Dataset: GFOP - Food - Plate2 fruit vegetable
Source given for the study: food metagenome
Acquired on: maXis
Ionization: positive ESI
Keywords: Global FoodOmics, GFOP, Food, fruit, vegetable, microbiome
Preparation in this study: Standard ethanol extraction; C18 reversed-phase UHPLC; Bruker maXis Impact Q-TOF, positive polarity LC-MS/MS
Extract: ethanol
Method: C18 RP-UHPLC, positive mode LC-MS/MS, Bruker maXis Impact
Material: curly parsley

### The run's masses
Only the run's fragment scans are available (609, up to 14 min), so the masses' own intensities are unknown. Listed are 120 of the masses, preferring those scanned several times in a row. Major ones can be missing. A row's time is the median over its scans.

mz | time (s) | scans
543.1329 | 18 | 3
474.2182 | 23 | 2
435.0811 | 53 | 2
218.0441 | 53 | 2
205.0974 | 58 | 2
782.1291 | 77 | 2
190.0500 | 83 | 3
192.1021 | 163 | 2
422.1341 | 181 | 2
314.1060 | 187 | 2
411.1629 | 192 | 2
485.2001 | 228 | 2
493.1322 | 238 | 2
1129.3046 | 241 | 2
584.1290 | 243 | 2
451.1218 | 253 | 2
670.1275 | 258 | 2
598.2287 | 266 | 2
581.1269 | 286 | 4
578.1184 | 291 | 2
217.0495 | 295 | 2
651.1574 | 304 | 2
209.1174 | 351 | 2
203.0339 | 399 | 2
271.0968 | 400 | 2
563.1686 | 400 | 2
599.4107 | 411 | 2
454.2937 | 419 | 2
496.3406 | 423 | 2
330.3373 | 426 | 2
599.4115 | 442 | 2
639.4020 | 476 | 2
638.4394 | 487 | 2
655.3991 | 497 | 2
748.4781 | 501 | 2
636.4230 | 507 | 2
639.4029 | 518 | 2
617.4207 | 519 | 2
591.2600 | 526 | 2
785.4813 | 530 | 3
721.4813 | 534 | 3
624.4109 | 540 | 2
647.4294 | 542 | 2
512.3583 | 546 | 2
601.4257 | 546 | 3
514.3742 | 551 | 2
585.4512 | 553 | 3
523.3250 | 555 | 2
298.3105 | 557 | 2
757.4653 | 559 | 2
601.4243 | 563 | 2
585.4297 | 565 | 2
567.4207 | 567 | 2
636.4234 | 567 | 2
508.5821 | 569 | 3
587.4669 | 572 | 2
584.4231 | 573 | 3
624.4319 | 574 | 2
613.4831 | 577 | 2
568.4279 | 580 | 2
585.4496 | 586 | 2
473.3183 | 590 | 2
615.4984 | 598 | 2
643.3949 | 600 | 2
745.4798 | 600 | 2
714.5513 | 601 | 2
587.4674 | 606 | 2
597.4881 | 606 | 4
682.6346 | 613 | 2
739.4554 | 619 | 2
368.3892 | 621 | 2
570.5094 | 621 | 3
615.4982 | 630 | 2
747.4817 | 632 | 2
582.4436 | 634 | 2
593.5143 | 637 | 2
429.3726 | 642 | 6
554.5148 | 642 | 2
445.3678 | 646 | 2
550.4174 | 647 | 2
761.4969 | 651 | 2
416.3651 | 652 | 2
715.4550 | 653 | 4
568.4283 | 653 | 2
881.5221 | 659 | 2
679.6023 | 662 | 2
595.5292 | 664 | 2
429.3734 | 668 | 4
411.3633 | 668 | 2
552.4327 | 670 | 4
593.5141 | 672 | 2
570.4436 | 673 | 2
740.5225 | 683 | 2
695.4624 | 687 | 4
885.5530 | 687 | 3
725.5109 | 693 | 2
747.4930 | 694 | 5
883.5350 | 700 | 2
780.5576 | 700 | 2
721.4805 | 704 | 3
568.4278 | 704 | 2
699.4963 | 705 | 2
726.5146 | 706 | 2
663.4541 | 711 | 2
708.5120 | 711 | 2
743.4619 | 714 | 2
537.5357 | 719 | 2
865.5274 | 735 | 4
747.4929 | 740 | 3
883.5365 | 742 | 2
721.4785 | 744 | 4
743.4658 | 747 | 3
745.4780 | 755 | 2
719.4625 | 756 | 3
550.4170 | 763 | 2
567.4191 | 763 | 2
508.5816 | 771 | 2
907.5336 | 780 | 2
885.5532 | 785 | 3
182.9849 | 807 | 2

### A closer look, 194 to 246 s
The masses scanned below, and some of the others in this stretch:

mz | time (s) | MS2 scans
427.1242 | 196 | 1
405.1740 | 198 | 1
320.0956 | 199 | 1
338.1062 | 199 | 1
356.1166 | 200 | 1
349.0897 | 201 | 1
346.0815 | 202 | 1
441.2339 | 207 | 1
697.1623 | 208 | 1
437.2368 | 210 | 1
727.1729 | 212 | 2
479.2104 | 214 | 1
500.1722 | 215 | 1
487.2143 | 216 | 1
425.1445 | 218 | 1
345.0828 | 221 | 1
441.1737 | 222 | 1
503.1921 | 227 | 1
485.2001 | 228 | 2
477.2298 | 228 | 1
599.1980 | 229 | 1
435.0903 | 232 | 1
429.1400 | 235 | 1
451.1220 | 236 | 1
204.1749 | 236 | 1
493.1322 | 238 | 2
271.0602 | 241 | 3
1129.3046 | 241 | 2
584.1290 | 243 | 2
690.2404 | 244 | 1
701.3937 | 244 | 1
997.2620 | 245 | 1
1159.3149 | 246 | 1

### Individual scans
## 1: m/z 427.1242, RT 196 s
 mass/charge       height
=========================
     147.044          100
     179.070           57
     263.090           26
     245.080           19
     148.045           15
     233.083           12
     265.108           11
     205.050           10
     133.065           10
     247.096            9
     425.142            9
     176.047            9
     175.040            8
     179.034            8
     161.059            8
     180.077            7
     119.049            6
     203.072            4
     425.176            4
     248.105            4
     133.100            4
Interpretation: Tentative composition C19H23O11+.
Annotated peaks:
119.049: C8H7O+
133.065: C9H9O+
147.044: C9H7O2+
161.059: C10H9O2+
179.034: C9H7O4+
179.070: C10H11O3+
205.050: C11H9O4+
245.080: C14H13O4+
247.096: C14H15O4+
263.090: C14H15O5+
265.108: C14H17O5+

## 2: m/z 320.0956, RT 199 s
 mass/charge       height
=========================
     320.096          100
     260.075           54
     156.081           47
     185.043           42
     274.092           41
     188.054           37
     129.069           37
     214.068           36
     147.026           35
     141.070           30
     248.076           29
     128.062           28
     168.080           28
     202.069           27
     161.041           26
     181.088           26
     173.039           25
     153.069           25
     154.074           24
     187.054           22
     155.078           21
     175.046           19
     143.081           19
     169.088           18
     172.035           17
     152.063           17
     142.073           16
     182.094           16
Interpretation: Neutral losses: C5H8O4 to 188.054. By mass alone: 156.081 C11H10N+, 143.081 C6H11N2O2+, 141.070 C11H9+, 129.069 C10H9+. Formula: undetermined. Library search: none.

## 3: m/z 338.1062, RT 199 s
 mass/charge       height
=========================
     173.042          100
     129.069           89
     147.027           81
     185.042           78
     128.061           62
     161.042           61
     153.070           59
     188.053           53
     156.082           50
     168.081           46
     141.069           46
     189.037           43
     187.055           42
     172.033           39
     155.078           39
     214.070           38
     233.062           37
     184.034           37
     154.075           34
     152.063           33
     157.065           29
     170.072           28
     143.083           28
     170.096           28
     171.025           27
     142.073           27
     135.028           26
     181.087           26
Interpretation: Neutral losses: C8H13NO5 to 135.028. By mass alone: 170.096 C12H12N+, 141.069 C11H9+. Formula: undetermined. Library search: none.

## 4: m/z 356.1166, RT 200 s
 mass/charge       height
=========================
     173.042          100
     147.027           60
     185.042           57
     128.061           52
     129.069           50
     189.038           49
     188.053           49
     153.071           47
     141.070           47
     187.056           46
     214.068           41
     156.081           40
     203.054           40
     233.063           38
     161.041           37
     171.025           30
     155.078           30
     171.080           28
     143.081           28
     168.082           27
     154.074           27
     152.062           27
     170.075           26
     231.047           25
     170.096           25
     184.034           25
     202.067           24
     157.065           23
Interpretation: By mass alone: 170.096 C12H12N+, 168.082 C12H10N+, 156.081 C11H10N+, 153.071 C12H9+, 143.081 C6H11N2O2+, 141.070 C11H9+. Formula: undetermined. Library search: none.

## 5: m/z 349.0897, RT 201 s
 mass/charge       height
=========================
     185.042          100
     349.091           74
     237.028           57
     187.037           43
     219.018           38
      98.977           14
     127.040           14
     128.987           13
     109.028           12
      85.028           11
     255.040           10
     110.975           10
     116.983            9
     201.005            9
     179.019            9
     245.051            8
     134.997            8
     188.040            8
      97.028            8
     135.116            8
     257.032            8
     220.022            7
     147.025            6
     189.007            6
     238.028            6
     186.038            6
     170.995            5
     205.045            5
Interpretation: Tentatively O=C(O)C=Cc1ccccc1OC1OC(CO)C(O)C(O)C1O or a related isomer (C15H18O8, [M+Na]+).
Ranked candidates for C15H18O8 [M+Na]+:
O=C(O)C=Cc1ccccc1OC1OC(CO)C(O)C(O)C1O (10%)
O=C(O)C=Cc1ccc(OC2OC(CO)C(O)C(O)C2O)cc1 (5%)
O=C(C=C(O)c1ccccc1)OC1OC(CO)C(O)C(O)C1O (5%)
none of these (80%)
Annotated peaks:
85.028: C4H5O2+
97.028: C5H5O2+
109.028: C6H5O2+
116.983: C3HO5+
127.040: C6H7O3+
179.019: C5H7O7+
185.042: C6H10NaO5+
187.037: C9H8NaO3+
349.091: C15H18NaO8+ precursor

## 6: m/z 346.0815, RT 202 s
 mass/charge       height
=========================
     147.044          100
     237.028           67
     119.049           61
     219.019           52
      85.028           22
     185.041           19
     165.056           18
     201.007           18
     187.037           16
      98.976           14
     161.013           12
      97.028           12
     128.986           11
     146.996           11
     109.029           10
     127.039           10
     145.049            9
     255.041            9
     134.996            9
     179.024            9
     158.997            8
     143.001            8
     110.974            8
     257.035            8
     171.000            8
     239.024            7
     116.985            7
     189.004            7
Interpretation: Candidate ion formulas, none certain: C10H22NO8P2+, score 0.60. If C10H22NO8P2+: assigned ions: 257.035 C7H15O6P2+, 239.024 C7H13O5P2+, 237.028 C4H15O7P2+, 219.019 C4H13O6P2+, 201.007 C4H11O5P2+, 179.024 C2H13O5P2+, 161.013 C2H11O4P2+, 158.997 C2H9O4P2+, 147.044 C9H7O2+, 146.996 CH9O4P2+, 145.049 C6H9O4+, 143.001 C2H9O3P2+, 128.986 CH7O3P2+, 127.039 C6H7O3+, 119.049 C8H7O+, 109.029 C6H5O2+, 97.028 C5H5O2+, 85.028 C4H5O2+. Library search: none.

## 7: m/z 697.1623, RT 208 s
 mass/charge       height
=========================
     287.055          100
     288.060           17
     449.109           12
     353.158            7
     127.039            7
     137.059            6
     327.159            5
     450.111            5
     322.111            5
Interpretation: C30H33O19+; most likely C30H32O19 as [M+H]+. No structure assigned. Likely class: Flavonoids.
Annotated peaks:
127.039: C6H7O3+
137.059: C8H9O2+
287.055: C15H11O6+
327.159: C20H23O4+
353.158: C18H25O7+
449.109: C21H21O11+

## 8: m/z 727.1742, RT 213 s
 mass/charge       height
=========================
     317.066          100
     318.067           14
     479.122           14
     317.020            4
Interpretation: C31H35O20+; most likely C31H34O20 as [M+H]+. No structure assigned. Likely class: Flavonoids.
Ranked candidates:
COc1cc(-c2oc3cc(OC4OC(CO)C(O)C(O)C4O)cc(O)c3c(=O)c2OC2OC(COC(=O)CC(=O)O)C(O)C(O)C2O)ccc1O as [M+H]+ (in silico) (9%)
COc1cc(-c2[o+]c3cc(O)cc(OC4OC(COC(=O)CC(=O)O)C(O)C(O)C4O)c3cc2OC2OC(CO)C(O)C(O)C2O)cc(O)c1O as [M]+ (4%)
none of these (87%)
Annotated peaks:
317.066: C16H13O7+
479.122: C15H27O17+

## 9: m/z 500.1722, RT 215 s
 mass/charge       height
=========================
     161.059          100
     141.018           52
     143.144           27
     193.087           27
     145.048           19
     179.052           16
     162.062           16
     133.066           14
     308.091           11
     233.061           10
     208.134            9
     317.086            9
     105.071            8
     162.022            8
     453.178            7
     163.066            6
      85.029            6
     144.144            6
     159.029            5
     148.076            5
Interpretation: By mass alone: 105.071 C8H9+, 85.029 C4H5O2+. Formula: undetermined. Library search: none.

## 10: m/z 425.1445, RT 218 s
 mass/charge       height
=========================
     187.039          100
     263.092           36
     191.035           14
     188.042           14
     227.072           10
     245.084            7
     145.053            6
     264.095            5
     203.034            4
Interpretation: C20H25O10+; most likely C20H24O10 as [M+H]+. No structure assigned. Likely class: Coumarins and derivatives.
Ranked candidates for C20H24O10 [M+H]+:
Apterin, CC(C)(OC1OC(CO)C(O)C(O)C1O)C1Oc2ccc3ccc(=O)oc3c2C1O (21%)
Smyrindioloside, CC(C)(OC1OC(CO)C(O)C(O)C1O)C1Oc2cc3oc(=O)ccc3cc2C1O (16%)
CC(C)(O)C1Oc2cc3oc(=O)ccc3cc2C1OC1OC(CO)C(O)C(O)C1O (15%)
CC(C)(O)C1Oc2ccc3ccc(=O)oc3c2C1OC1OC(CO)C(O)C(O)C1O (in silico) (3%)
none of these (45%)
Annotated peaks:
187.039: C11H7O3+
191.035: C10H7O4+
203.034: C11H7O4+
263.092: C14H15O5+

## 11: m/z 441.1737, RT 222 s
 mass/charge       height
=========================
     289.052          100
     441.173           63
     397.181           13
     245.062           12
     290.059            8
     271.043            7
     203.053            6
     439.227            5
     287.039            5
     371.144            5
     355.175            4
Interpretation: C19H30NaO10+; most likely C19H30O10 as [M+Na]+. No structure assigned.
Ranked candidates for C19H30O10 [M+Na]+:
CC(C)C1=CC(OC2OC(COC(=O)CC(=O)O)C(O)C(O)C2O)C(C)(O)CC1 (17%)
C=CC(C)(O)CCC=C(C)COC1OC(COC(=O)CC(=O)O)C(O)C(O)C1O (in silico) (5%)
none of these (78%)
Annotated peaks:
203.053: C6H12NaO6+
245.062: C8H14NaO7+
271.043: C9H12NaO8+
289.052: C9H14NaO9+
441.173: C19H30NaO10+ precursor

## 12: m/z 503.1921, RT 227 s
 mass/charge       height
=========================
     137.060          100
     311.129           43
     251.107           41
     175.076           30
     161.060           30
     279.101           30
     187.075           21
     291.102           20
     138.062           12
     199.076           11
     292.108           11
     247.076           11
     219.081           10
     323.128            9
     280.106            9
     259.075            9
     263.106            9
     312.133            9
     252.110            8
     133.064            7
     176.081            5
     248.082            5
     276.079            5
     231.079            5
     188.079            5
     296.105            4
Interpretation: [M+H-H2O]+, C26H32O11, c1(OC2OC(CO)C(O)C(O)C2O)ccc(C2Oc3c(OC)cc(C=CCO)cc3C2CO)cc1OC, Dehydrodiconiferyl alcohol 4-O-beta-D-glucopyranoside [level 2] Isomers are not excluded. Class: Phenylpropanoids and polyketides / 2-arylbenzofuran flavonoids.
Annotated peaks:
133.064: C9H9O+
137.060: C8H9O2+
161.060: C10H9O2+
175.076: C11H11O2+
187.075: C12H11O2+
199.076: C13H11O2+
219.081: C16H11O+
231.079: C17H11O+
247.076: C17H11O2+
251.107: C17H15O2+
259.075: C18H11O2+
263.106: C18H15O2+
279.101: C18H15O3+
291.102: C19H15O3+
323.128: C20H19O4+

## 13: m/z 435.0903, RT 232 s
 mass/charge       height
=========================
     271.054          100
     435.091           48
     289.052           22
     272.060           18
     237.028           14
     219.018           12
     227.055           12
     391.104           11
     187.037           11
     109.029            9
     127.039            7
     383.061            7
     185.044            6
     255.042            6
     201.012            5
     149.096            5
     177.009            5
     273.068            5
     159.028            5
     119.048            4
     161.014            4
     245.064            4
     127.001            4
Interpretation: Tentative composition C18H20NaO11+. Much of the strong signal is not assigned to this ion.

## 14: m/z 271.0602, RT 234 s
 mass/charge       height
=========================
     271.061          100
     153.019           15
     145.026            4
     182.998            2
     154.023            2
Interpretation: The ion is C15H11O5+.
Annotated peaks:
153.019: C7H5O4+
271.061: C15H11O5+ precursor

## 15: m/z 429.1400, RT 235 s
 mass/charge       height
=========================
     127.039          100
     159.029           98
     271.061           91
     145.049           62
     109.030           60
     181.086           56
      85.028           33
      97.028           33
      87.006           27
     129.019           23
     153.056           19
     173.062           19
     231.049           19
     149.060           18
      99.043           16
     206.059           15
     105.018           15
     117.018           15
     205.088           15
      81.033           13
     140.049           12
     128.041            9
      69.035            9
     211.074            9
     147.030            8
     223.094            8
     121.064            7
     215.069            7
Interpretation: C19H25O11+; most likely C19H24O11 as [M+H]+. No structure assigned.
Annotated peaks:
81.033: C5H5O+
85.028: C4H5O2+
97.028: C5H5O2+
99.043: C5H7O2+
105.018: C3H5O4+
117.018: C4H5O4+
127.039: C6H7O3+
145.049: C6H9O4+
147.030: C5H7O5+
149.060: C9H9O2+
153.056: C8H9O3+
159.029: C6H7O5+
181.086: C10H13O3+
211.074: C14H11O2+
215.069: C13H11O3+
231.049: C9H11O7+

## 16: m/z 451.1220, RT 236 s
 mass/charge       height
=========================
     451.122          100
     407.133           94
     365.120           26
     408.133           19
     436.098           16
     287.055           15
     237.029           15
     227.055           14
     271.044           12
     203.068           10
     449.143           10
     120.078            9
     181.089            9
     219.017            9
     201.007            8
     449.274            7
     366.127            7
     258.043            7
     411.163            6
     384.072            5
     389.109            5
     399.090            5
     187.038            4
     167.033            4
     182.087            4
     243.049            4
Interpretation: Appears at about the same time as scan 15, and together they fit one molecule, C19H24O11, as [M+H]+ there and [M+Na]+ here. The ion is then C19H24NaO11+.
Annotated peaks:
167.033: C8H7O4+
187.038: C11H7O3+
203.068: C10H12NaO3+
227.055: C10H11O6+
243.049: C10H11O7+
365.120: C16H22NaO8+
389.109: C16H21O11+
407.133: C18H24NaO9+
436.098: C18H21NaO11+•
451.122: C19H24NaO11+ precursor

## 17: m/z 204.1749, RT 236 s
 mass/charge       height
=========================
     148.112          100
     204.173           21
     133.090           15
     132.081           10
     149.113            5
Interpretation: The ion is C14H22N+.
Annotated peaks:
132.081: C9H10N+
133.090: C9H11N+•
148.112: C10H14N+
204.173: C14H22N+ precursor

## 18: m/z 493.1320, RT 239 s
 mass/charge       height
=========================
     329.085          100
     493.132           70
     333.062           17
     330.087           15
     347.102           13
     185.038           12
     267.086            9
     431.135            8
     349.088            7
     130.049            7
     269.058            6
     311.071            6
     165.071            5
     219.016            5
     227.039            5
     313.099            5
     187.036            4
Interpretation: C21H26NaO12+; most likely C21H26O12 as [M+Na]+. No structure assigned.
Ranked candidates for C21H26O12 [M+Na]+:
CC(O)(CC(=O)O)CC(=O)OCC1OC(OC(=O)C=Cc2ccc(O)cc2)C(O)C(O)C1O (in silico) (7%)
CC(O)(CC(=O)O)CC(=O)OCC1OC(Oc2ccc(C=CC(=O)O)cc2)C(O)C(O)C1O (in silico) (4%)
none of these (89%)
Annotated peaks:
165.071: C13H9+
187.036: C9H8NaO3+
227.039: C6H11O9+
267.086: C13H15O6+
329.085: C12H18NaO9+
333.062: C16H13O8+
349.088: C15H18NaO8+
493.132: C21H26NaO12+ precursor

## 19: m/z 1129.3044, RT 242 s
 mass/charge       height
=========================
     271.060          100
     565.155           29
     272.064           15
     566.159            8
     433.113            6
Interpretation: The ion is C52H57O28+.
Ranked candidates for C26H28O14 [2M+H]+:
Apiin, O=c1cc(-c2ccc(O)cc2)oc2cc(OC3OC(CO)C(O)C(O)C3OC3OCC(O)(CO)C3O)cc(O)c12 (17%)
none of these (83%)
Annotated peaks:
271.060: C15H11O5+
433.113: C21H21O10+

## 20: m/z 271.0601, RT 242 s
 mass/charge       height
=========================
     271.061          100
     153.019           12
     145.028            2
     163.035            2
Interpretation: The ion is C15H11O5+.
Annotated peaks:
145.028: C9H5O2+
153.019: C7H5O4+
271.061: C15H11O5+ precursor

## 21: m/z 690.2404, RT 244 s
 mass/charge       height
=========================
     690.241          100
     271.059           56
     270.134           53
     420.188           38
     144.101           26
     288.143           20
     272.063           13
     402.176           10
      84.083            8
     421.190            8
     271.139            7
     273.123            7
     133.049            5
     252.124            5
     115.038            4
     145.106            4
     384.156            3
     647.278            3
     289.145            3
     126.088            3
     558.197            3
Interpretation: C33H40NO15+; most likely C33H39NO15 as [M+H]+. No structure assigned.
Annotated peaks:
115.038: C5H7O3+
133.049: C5H9O4+
144.101: C7H14NO2+
252.124: C13H18NO4+
270.134: C13H20NO5+
271.059: C15H11O5+
288.143: C13H22NO6+
402.176: C18H28NO9+
420.188: C18H30NO10+
558.197: C28H32NO11+
690.241: C33H40NO15+ precursor

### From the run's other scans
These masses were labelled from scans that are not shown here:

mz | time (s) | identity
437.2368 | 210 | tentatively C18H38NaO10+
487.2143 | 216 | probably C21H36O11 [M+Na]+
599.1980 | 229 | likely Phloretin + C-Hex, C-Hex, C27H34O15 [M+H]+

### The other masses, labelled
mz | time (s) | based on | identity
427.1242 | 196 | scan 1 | tentatively C19H23O11+
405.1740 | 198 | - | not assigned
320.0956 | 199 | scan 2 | not assigned
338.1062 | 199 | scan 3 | not assigned
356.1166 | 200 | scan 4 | not assigned
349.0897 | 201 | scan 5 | tentatively O=C(O)C=Cc1ccccc1OC1OC(CO)C(O)C(O)C1O or an isomer, C15H18O8 [M+Na]+
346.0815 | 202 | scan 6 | not assigned
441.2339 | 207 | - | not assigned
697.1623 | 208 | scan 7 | probably C30H32O19 [M+H]+
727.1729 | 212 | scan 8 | probably C31H34O20 [M+H]+
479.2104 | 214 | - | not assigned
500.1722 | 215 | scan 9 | not assigned
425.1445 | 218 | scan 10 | probably C20H24O10 [M+H]+
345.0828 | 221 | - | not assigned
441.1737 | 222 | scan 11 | probably C19H30O10 [M+Na]+
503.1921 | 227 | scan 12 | putatively Dehydrodiconiferyl alcohol 4-O-beta-D-glucopyranoside or an isomer, C26H32O11 [M+H-H2O]+
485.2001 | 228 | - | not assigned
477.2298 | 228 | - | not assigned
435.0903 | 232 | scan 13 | tentatively C18H20NaO11+ (the spectrum may be mixed)
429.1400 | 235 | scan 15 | probably C19H24O11 [M+H]+
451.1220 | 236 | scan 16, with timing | probably [M+Na]+ of the molecule that gives 429.1400 (C19H24O11)
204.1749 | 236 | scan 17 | C14H22N+
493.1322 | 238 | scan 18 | probably C21H26O12 [M+Na]+
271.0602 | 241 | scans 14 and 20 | C15H11O5+
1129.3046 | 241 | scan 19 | C52H57O28+
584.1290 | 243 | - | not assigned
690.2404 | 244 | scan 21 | probably C33H39NO15 [M+H]+
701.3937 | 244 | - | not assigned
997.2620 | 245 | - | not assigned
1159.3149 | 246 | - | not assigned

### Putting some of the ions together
- At 235 s, 2 masses probably come from one molecule, C19H24O11: 429.1400 [M+H]+ and 451.1220 [M+Na]+.